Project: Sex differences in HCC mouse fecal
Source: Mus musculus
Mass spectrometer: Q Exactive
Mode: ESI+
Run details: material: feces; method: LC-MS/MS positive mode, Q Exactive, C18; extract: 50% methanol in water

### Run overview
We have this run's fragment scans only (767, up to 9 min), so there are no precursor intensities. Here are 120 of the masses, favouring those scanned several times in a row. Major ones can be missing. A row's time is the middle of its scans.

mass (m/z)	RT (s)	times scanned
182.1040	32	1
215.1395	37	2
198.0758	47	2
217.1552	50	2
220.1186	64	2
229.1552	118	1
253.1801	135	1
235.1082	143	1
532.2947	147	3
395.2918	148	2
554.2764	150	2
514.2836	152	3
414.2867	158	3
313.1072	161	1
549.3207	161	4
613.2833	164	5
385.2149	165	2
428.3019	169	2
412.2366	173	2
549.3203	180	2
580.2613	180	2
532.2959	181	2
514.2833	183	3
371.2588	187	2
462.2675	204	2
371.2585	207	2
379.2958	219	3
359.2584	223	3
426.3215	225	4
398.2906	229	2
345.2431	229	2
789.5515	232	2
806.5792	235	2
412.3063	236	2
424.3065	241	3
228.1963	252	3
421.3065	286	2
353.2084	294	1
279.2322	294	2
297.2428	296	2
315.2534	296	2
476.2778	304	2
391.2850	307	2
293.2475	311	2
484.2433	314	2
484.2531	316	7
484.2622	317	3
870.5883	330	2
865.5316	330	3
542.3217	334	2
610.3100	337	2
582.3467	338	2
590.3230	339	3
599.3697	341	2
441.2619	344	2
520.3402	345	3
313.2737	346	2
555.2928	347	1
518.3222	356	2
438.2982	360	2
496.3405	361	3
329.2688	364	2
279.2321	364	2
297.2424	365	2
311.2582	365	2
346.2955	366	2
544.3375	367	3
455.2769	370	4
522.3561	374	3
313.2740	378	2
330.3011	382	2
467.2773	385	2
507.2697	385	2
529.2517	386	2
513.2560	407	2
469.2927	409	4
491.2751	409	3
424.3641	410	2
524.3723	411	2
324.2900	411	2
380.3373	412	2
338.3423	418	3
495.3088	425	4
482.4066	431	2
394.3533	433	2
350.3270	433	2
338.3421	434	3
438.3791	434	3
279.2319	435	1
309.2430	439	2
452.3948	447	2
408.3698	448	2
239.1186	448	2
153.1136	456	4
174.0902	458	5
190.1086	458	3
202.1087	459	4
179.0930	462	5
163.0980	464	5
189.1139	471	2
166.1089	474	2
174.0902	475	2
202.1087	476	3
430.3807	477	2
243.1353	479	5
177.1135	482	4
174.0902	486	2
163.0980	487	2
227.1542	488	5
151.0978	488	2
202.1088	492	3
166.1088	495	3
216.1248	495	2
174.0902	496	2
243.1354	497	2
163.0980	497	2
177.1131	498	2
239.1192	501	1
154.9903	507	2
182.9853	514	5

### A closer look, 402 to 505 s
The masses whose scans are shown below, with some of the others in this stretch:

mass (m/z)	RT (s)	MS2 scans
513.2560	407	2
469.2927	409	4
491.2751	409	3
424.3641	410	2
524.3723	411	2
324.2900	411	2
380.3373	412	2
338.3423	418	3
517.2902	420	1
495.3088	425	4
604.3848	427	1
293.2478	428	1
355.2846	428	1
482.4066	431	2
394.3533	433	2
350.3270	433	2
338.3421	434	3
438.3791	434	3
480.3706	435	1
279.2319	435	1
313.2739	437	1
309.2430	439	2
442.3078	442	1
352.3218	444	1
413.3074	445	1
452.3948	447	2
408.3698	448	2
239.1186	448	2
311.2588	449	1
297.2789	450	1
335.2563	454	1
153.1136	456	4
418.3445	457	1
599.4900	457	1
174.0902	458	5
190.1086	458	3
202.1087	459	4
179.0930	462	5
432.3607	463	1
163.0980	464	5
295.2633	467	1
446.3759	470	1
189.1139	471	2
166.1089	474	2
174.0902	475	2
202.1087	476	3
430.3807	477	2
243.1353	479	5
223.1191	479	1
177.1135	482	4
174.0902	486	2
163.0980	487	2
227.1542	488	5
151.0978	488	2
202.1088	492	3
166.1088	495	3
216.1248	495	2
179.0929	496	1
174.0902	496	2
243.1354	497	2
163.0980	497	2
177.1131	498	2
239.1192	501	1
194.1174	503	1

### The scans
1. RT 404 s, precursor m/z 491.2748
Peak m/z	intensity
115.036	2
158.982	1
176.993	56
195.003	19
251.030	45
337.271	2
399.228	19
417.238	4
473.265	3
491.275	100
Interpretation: Likely the lipid LPG O-16:1 (C22H45O8P, [M+Na]+). Estimated probability 0.70.
Assigned peaks: 176.993: C3H7NaO5P+; 195.003: C3H9NaO6P+; 251.030: C6H13NaO7P+; 399.228: C19H37NaO5P+ loss of C3H8O3; 417.238: C19H39NaO6P+ loss of C3H6O2; 473.265: C22H43NaO7P+ loss of H2O; 491.275: C22H45NaO8P+ precursor

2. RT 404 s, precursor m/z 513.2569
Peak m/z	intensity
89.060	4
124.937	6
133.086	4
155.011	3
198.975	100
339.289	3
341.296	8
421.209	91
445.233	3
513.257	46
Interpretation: Elutes with scan 1, and the two masses fit one molecule, C22H45O8P, as [M+Na]+ there and [M+2Na-H]+ here. Going by this scan only: Candidate ion formulas, none certain: C26H38N2NaO7+, score 0.14; C24H41N4O4S2+, score 0.09.

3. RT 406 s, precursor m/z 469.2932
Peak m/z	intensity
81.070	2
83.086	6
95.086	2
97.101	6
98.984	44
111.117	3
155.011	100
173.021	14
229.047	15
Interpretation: Appears at about the same time as scan 1, and the two masses fit one molecule, C22H45O8P, as [M+Na]+ there and [M+H]+ here. [M+H]+ of LPG O-16:1, C22H45O8P. Estimated probability 0.92.
Assigned peaks: 83.086: C6H11+; 97.101: C7H13+; 98.984: H4O4P+; 155.011: C3H8O5P+; 173.021: C3H10O6P+; 229.047: C6H14O7P+

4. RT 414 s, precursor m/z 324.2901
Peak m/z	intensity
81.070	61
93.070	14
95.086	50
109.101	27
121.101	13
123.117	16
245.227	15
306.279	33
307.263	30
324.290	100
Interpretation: Likely formula C20H37NO2 ([M+H]+, ion C20H38NO2+). Estimated probability 0.97.
Assigned peaks: 81.070: C6H9+; 93.070: C7H9+; 95.086: C7H11+; 109.101: C8H13+; 121.101: C9H13+; 123.117: C9H15+; 245.227: C18H29+; 306.279: C20H36NO+ loss of H2O; 307.263: C20H35O2+ loss of NH3; 324.290: C20H38NO2+ precursor

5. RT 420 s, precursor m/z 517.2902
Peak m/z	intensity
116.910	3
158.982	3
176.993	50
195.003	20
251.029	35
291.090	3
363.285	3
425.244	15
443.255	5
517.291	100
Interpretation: A weak lead: LPG O-18:2, C24H47O8P, [M+Na]+. Estimated probability 0.66.
Assigned peaks: 158.982: C3H5NaO4P+; 176.993: C3H7NaO5P+; 195.003: C3H9NaO6P+; 251.029: C6H13NaO7P+; 517.291: C24H47NaO8P+ precursor

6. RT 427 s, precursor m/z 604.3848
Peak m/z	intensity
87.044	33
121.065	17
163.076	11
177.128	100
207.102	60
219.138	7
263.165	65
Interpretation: [M+NH4]+ of C34H50O8, probably Cc1cc(CCC(=O)OCCOCCOCCOC(=O)CCc2cc(C)c(O)c(C(C)(C)C)c2)cc(C(C)(C)C)c1O. Estimated probability 0.85.
Candidates for C34H50O8 [M+NH4]+, with the chance of each: 85% Cc1cc(CCC(=O)OCCOCCOCCOC(=O)CCc2cc(C)c(O)c(C(C)(C)C)c2)cc(C(C)(C)C)c1O; 15% other
Assigned peaks: 87.044: C4H7O2+; 121.065: C8H9O+; 163.076: C10H11O2+; 177.128: C12H17O+ from *Cc1cc(C)c(O)c(C(C)(C)C)c1; 207.102: C12H15O3+; 219.138: C14H19O2+ from *C(=O)CCc1cc(C)c(O)c(C(C)(C)C)c1; 263.165: C16H23O3+ from *CCOC(=O)CCc1cc(C)c(O)c(C(C)(C)C)c1

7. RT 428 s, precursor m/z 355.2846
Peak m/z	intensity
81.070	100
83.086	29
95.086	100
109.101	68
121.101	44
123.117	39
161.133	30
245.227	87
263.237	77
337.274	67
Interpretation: Likely formula C21H38O4 ([M+H]+, ion C21H39O4+). Estimated probability 0.95.
Assigned peaks: 81.070: C6H9+; 83.086: C6H11+; 95.086: C7H11+; 109.101: C8H13+; 121.101: C9H13+; 123.117: C9H15+; 161.133: C12H17+; 245.227: C18H29+; 263.237: C18H31O+ loss of C3H8O3; 337.274: C21H37O3+ loss of H2O

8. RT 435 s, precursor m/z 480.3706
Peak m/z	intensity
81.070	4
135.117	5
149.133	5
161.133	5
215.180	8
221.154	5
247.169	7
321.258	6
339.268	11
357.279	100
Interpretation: Best ion formula, uncertain: C28H50NO5+. Much of the strong signal is not assigned to this ion.

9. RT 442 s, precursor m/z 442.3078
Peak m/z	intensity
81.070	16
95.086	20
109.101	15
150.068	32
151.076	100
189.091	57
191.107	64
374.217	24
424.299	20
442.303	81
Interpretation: Small ions: 109.101 C8H13+, 95.086 C7H11+, 81.070 C6H9+. Candidate ion formulas, none certain: C24H45NO4P+, score 0.40; C26H40N3O3+, score 0.09.

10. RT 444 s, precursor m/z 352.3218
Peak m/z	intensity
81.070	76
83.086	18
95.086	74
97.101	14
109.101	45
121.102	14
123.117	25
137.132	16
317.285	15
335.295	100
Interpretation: A weak lead: FA 22:3, C22H38O2, [M+NH4]+. Estimated probability 0.55.
Assigned peaks: 81.070: C6H9+; 83.086: C6H11+; 95.086: C7H11+; 97.101: C7H13+; 109.101: C8H13+; 121.102: C9H13+; 123.117: C9H15+; 137.132: C10H17+; 317.285: C22H37O+ loss of H2O + NH3; 335.295: C22H39O2+ loss of NH3

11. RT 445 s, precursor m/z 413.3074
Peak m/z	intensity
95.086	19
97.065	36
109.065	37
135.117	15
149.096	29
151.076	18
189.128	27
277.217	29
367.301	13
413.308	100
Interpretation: Likely formula C27H40O3 ([M+H]+, ion C27H41O3+). Estimated probability 0.90.
Candidates for C27H40O3 [M+H]+, with the chance of each: 15% CC(CCCC(C)C1CCC2C3C=CC4=CC(=O)CCC4(C)C3CCC12C)C(=O)O (in silico); 4% COC(=O)CCCCC(C)C1CCC2C3C=CC4=CC(=O)CCC4(C)C3CCC12C; 81% other
Assigned peaks: 95.086: C7H11+; 97.065: C6H9O+; 109.065: C7H9O+; 135.117: C10H15+; 149.096: C10H13O+; 151.076: C9H11O2+; 189.128: C13H17O+; 277.217: C18H29O2+; 367.301: C26H39O+ loss of CH2O2; 413.308: C27H41O3+ precursor

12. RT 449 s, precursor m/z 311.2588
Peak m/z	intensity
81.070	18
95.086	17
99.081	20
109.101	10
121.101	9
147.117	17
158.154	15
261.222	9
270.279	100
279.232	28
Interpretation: Composition C19H35O3+; not identified further. Much of the strong signal is not assigned to this ion.

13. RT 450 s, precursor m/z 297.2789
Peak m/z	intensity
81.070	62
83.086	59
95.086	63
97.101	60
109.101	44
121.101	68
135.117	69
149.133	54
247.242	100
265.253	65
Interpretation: Likely formula C19H36O2 ([M+H]+, ion C19H37O2+). Estimated probability 0.84.
Assigned peaks: 81.070: C6H9+; 83.086: C6H11+; 95.086: C7H11+; 97.101: C7H13+; 109.101: C8H13+; 121.101: C9H13+; 135.117: C10H15+; 149.133: C11H17+; 247.242: C18H31+; 265.253: C18H33O+ loss of CH4O

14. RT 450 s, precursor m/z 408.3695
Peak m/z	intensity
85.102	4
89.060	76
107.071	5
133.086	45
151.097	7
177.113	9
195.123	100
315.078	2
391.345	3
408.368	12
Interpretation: [M+NH4]+ of C22H46O5; a weak lead is 2-[2-[2-(2-tetradecoxyethoxy)ethoxy]ethoxy]ethanol, CCCCCCCCCCCCCCOCCOCCOCCOCCO or something close to it. Estimated probability 0.64.
Assigned peaks: 85.102: C6H13+; 107.071: C4H11O3+; 151.097: C6H15O4+; 195.123: C8H19O5+; 408.368: C22H50NO5+ precursor

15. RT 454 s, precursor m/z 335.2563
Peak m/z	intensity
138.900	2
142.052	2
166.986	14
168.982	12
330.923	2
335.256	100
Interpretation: Composition C19H36NaO3+; not identified further. Another ion of the same compound would help confirm this.

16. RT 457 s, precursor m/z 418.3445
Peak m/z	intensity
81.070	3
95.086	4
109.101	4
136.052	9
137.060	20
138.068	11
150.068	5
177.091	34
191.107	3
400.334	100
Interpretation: Mass differences fit H2O to 400.334. Candidate ion formulas, none certain: C25H44N3O2+, score 0.55. Top candidate: [M+H]+ of C25H43N3O2. Assuming C25H44N3O2+: peaks explained: 400.334 C25H42N3O+, 177.091 C11H13O2+, 137.060 C8H9O2+.

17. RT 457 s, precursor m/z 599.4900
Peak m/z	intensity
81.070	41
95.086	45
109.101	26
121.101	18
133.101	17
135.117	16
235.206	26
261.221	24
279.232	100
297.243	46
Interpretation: Best ion formula, uncertain: C35H67O7+.
Assigned peaks: 81.070: C6H9+; 95.086: C7H11+; 109.101: C8H13+; 121.101: C9H13+; 133.101: C10H13+; 135.117: C10H15+; 235.206: C16H27O+; 261.221: C18H29O+; 279.232: C18H31O2+; 297.243: C18H33O3+

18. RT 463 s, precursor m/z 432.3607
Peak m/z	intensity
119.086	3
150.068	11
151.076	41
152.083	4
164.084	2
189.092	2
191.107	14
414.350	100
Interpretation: Mass differences fit H2O to 414.350. Candidate ion formulas, none certain: C24H51NO3P+, score 0.29.

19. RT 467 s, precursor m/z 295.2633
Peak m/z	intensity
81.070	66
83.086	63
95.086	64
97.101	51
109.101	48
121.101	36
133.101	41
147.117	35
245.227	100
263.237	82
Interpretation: A weak lead: FA 18:1;O methyl ester, C19H36O3, [M+H-H2O]+. Estimated probability 0.64.
Assigned peaks: 81.070: C6H9+; 83.086: C6H11+; 95.086: C7H11+; 97.101: C7H13+; 109.101: C8H13+; 121.101: C9H13+; 133.101: C10H13+; 147.117: C11H15+; 245.227: C18H29+; 263.237: C18H31O+ loss of CH4O

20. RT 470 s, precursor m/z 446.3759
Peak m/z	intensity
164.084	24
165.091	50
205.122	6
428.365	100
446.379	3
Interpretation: Mass differences fit H2O to 428.365. Candidate ion formulas, none certain: C25H53NO3P+, score 0.21; C27H48N3O2+, score 0.20.

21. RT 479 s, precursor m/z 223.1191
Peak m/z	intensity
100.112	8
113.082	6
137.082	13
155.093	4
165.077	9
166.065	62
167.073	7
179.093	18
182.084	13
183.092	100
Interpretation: Small ions: 137.082 C6H9N4+, 113.082 C4H9N4+, 100.112 C6H14N+.

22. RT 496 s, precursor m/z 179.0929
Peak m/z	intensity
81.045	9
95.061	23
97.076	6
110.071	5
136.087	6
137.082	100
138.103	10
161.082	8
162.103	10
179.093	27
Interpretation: Likely formula C8H10N4O ([M+H]+, ion C8H11N4O+). Estimated probability 0.82.
Assigned peaks: 81.045: C4H5N2+ loss of C4H6N2O; 95.061: C5H7N2+ loss of C3H4N2O; 97.076: C5H9N2+ loss of C3H2N2O; 110.071: C5H8N3+ loss of C3H3NO; 136.087: C7H10N3+ loss of HNCO; 137.082: C6H9N4+ loss of C2H2O; 161.082: C8H9N4+ loss of H2O; 179.093: C8H11N4O+ precursor

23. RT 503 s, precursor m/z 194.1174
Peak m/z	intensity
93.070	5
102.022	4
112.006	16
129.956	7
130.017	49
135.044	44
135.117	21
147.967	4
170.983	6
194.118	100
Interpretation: Composition C11H16NO2+; not identified further. A better scan would help confirm this.

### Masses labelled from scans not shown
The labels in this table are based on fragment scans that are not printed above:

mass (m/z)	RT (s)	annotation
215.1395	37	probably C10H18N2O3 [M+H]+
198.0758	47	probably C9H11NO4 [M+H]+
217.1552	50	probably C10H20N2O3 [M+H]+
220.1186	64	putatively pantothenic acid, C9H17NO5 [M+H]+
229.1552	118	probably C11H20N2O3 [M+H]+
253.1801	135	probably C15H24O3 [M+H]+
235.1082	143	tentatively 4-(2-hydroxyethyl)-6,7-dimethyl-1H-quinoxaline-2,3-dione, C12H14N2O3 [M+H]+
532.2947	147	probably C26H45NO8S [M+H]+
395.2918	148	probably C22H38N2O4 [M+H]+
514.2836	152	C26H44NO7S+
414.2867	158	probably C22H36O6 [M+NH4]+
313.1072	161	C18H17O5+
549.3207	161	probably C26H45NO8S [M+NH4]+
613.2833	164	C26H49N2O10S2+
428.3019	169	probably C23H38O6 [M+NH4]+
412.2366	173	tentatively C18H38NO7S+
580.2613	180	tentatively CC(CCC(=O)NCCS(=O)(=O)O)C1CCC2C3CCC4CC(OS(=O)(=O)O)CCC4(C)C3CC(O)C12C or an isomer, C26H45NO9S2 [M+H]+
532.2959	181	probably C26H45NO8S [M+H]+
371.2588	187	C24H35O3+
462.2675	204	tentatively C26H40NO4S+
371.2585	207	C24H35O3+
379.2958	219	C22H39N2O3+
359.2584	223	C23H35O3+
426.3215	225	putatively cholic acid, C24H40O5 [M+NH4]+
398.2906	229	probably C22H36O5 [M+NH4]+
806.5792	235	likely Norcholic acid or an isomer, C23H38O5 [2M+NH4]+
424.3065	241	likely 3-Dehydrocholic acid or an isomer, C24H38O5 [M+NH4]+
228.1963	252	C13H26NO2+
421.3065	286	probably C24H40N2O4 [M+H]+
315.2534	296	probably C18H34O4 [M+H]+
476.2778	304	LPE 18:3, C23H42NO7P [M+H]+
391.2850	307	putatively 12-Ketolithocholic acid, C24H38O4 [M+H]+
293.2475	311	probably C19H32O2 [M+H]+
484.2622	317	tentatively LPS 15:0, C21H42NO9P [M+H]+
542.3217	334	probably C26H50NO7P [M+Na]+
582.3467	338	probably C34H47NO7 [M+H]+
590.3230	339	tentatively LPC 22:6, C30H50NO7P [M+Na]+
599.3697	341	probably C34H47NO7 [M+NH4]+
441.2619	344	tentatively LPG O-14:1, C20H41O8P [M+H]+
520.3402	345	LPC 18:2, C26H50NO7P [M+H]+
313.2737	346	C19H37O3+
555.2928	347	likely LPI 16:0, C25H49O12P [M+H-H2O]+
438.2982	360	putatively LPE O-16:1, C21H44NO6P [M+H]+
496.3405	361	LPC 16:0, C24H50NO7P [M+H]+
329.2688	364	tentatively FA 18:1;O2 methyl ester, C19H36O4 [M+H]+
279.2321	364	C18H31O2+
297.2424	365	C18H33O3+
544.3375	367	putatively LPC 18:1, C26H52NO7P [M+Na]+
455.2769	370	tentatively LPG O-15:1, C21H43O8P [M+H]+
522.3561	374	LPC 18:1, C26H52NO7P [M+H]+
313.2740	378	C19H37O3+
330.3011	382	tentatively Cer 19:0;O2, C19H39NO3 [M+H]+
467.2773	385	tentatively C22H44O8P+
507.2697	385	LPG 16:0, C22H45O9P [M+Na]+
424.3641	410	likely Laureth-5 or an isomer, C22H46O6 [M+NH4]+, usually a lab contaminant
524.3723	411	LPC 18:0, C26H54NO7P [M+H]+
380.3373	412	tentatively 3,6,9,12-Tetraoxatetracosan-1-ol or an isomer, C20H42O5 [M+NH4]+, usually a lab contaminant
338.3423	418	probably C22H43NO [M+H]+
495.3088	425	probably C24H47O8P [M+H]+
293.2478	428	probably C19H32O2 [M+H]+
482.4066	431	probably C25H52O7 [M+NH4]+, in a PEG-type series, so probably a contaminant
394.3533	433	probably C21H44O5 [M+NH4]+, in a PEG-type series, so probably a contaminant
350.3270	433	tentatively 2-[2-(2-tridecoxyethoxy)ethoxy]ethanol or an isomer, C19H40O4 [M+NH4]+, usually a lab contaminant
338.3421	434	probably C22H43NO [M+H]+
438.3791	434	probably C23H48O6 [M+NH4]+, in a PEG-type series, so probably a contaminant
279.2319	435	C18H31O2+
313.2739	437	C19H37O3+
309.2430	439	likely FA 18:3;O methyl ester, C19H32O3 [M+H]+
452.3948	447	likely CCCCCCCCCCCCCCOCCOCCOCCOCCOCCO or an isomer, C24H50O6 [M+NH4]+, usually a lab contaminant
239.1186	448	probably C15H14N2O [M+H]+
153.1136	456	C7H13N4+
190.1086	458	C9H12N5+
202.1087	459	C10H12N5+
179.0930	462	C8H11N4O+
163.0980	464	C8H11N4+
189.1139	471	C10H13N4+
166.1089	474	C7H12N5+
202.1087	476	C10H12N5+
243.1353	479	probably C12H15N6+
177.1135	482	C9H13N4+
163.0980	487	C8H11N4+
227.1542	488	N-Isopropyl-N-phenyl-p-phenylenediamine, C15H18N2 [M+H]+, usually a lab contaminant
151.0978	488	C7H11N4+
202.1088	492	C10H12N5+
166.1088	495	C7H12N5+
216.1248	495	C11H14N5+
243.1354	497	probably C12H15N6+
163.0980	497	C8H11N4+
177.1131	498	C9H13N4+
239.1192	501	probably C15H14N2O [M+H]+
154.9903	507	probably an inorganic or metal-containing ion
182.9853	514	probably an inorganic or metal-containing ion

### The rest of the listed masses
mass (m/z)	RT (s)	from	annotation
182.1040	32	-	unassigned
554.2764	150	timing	probably [M+Na]+ of the molecule that gives 532.2947 (C26H45NO8S)
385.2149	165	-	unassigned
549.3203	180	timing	probably [M+NH4]+ of the molecule that gives 532.2959 (C26H45NO8S)
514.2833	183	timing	probably [M+H-H2O]+ of the molecule that gives 532.2959 (C26H45NO8S)
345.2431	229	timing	probably [M+H-2H2O]+ of the molecule that gives 398.2906 (C22H36O5)
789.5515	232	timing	probably [2M+H]+ of the molecule that gives 806.5792 (likely Norcholic acid or an isomer)
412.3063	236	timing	probably [M+NH4]+ of the molecule that gives 806.5792 (likely Norcholic acid or an isomer)
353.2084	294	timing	probably [M+K]+ of the molecule that gives 315.2534 (C18H34O4)
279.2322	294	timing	probably [M+H-2H2O]+ of the molecule that gives 315.2534 (C18H34O4)
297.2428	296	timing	probably [M+H-H2O]+ of the molecule that gives 315.2534 (C18H34O4)
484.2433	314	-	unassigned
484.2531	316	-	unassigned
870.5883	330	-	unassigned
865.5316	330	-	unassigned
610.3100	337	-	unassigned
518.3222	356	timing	probably [M+Na]+ of the molecule that gives 496.3405 (LPC 16:0)
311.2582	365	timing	probably [M+H-H2O]+ of the molecule that gives 329.2688 (tentatively FA 18:1;O2 methyl ester)
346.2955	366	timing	probably [M+NH4]+ of the molecule that gives 329.2688 (tentatively FA 18:1;O2 methyl ester)
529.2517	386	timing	probably [M+2Na-H]+ of the molecule that gives 507.2697 (LPG 16:0)
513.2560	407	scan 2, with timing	probably [M+2Na-H]+ of the molecule that gives 469.2927 (LPG O-16:1)
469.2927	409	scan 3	LPG O-16:1, C22H45O8P [M+H]+
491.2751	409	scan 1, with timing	probably [M+Na]+ of the molecule that gives 469.2927 (LPG O-16:1)
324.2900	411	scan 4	probably C20H37NO2 [M+H]+
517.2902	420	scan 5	tentatively LPG O-18:2, C24H47O8P [M+Na]+
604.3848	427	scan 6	likely Cc1cc(CCC(=O)OCCOCCOCCOC(=O)CCc2cc(C)c(O)c(C(C)(C)C)c2)cc(C(C)(C)C)c1O, C34H50O8 [M+NH4]+, usually a lab contaminant
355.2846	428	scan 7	probably C21H38O4 [M+H]+
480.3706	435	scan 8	tentatively C28H50NO5+ (the spectrum may be mixed)
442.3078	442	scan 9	unassigned
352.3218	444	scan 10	tentatively FA 22:3, C22H38O2 [M+NH4]+
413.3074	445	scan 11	probably C27H40O3 [M+H]+
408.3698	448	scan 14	tentatively 2-[2-[2-(2-tetradecoxyethoxy)ethoxy]ethoxy]ethanol or an isomer, C22H46O5 [M+NH4]+, usually a lab contaminant
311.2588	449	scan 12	probably C19H35O3+ (the spectrum may be mixed)
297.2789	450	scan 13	probably C19H36O2 [M+H]+
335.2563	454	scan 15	probably C19H36NaO3+
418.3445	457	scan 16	unassigned
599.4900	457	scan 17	tentatively C35H67O7+
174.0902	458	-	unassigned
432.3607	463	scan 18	unassigned
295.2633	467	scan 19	tentatively FA 18:1;O methyl ester, C19H36O3 [M+H-H2O]+
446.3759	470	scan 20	unassigned
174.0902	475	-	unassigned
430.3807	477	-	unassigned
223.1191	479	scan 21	unassigned
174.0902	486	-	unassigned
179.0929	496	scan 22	probably C8H10N4O [M+H]+
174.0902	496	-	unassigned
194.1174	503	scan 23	probably C11H16NO2+

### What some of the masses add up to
- At 147 s, 2 masses probably come from one molecule, C26H45NO8S: 532.2947 [M+H]+ and 554.2764 [M+Na]+.
- At 181 s, 3 masses probably come from one molecule, C26H45NO8S: 532.2959 [M+H]+, 549.3203 [M+NH4]+ and 514.2833 [M+H-H2O]+.
- At 229 s, 2 masses probably come from one molecule, C22H36O5: 398.2906 [M+NH4]+ and 345.2431 [M+H-2H2O]+.
- At 235 s, 3 masses probably come from one molecule, likely Norcholic acid or an isomer (C23H38O5): 806.5792 [2M+NH4]+, 412.3063 [M+NH4]+ and 789.5515 [2M+H]+.
- At 296 s, 4 masses probably come from one molecule, C18H34O4: 315.2534 [M+H]+, 353.2084 [M+K]+, 297.2428 [M+H-H2O]+ and 279.2322 [M+H-2H2O]+.
- At 361 s, 2 masses probably come from one molecule, LPC 16:0 (C24H50NO7P): 496.3405 [M+H]+ and 518.3222 [M+Na]+.
- At 364 s, 3 masses probably come from one molecule, tentatively FA 18:1;O2 methyl ester (C19H36O4): 329.2688 [M+H]+, 346.2955 [M+NH4]+ and 311.2582 [M+H-H2O]+.
- At 385 s, 2 masses probably come from one molecule, LPG 16:0 (C22H45O9P): 507.2697 [M+Na]+ and 529.2517 [M+2Na-H]+.
- At 409 s, 3 masses probably come from one molecule, LPG O-16:1 (C22H45O8P): 469.2927 [M+H]+, 491.2751 [M+Na]+ and 513.2560 [M+2Na-H]+.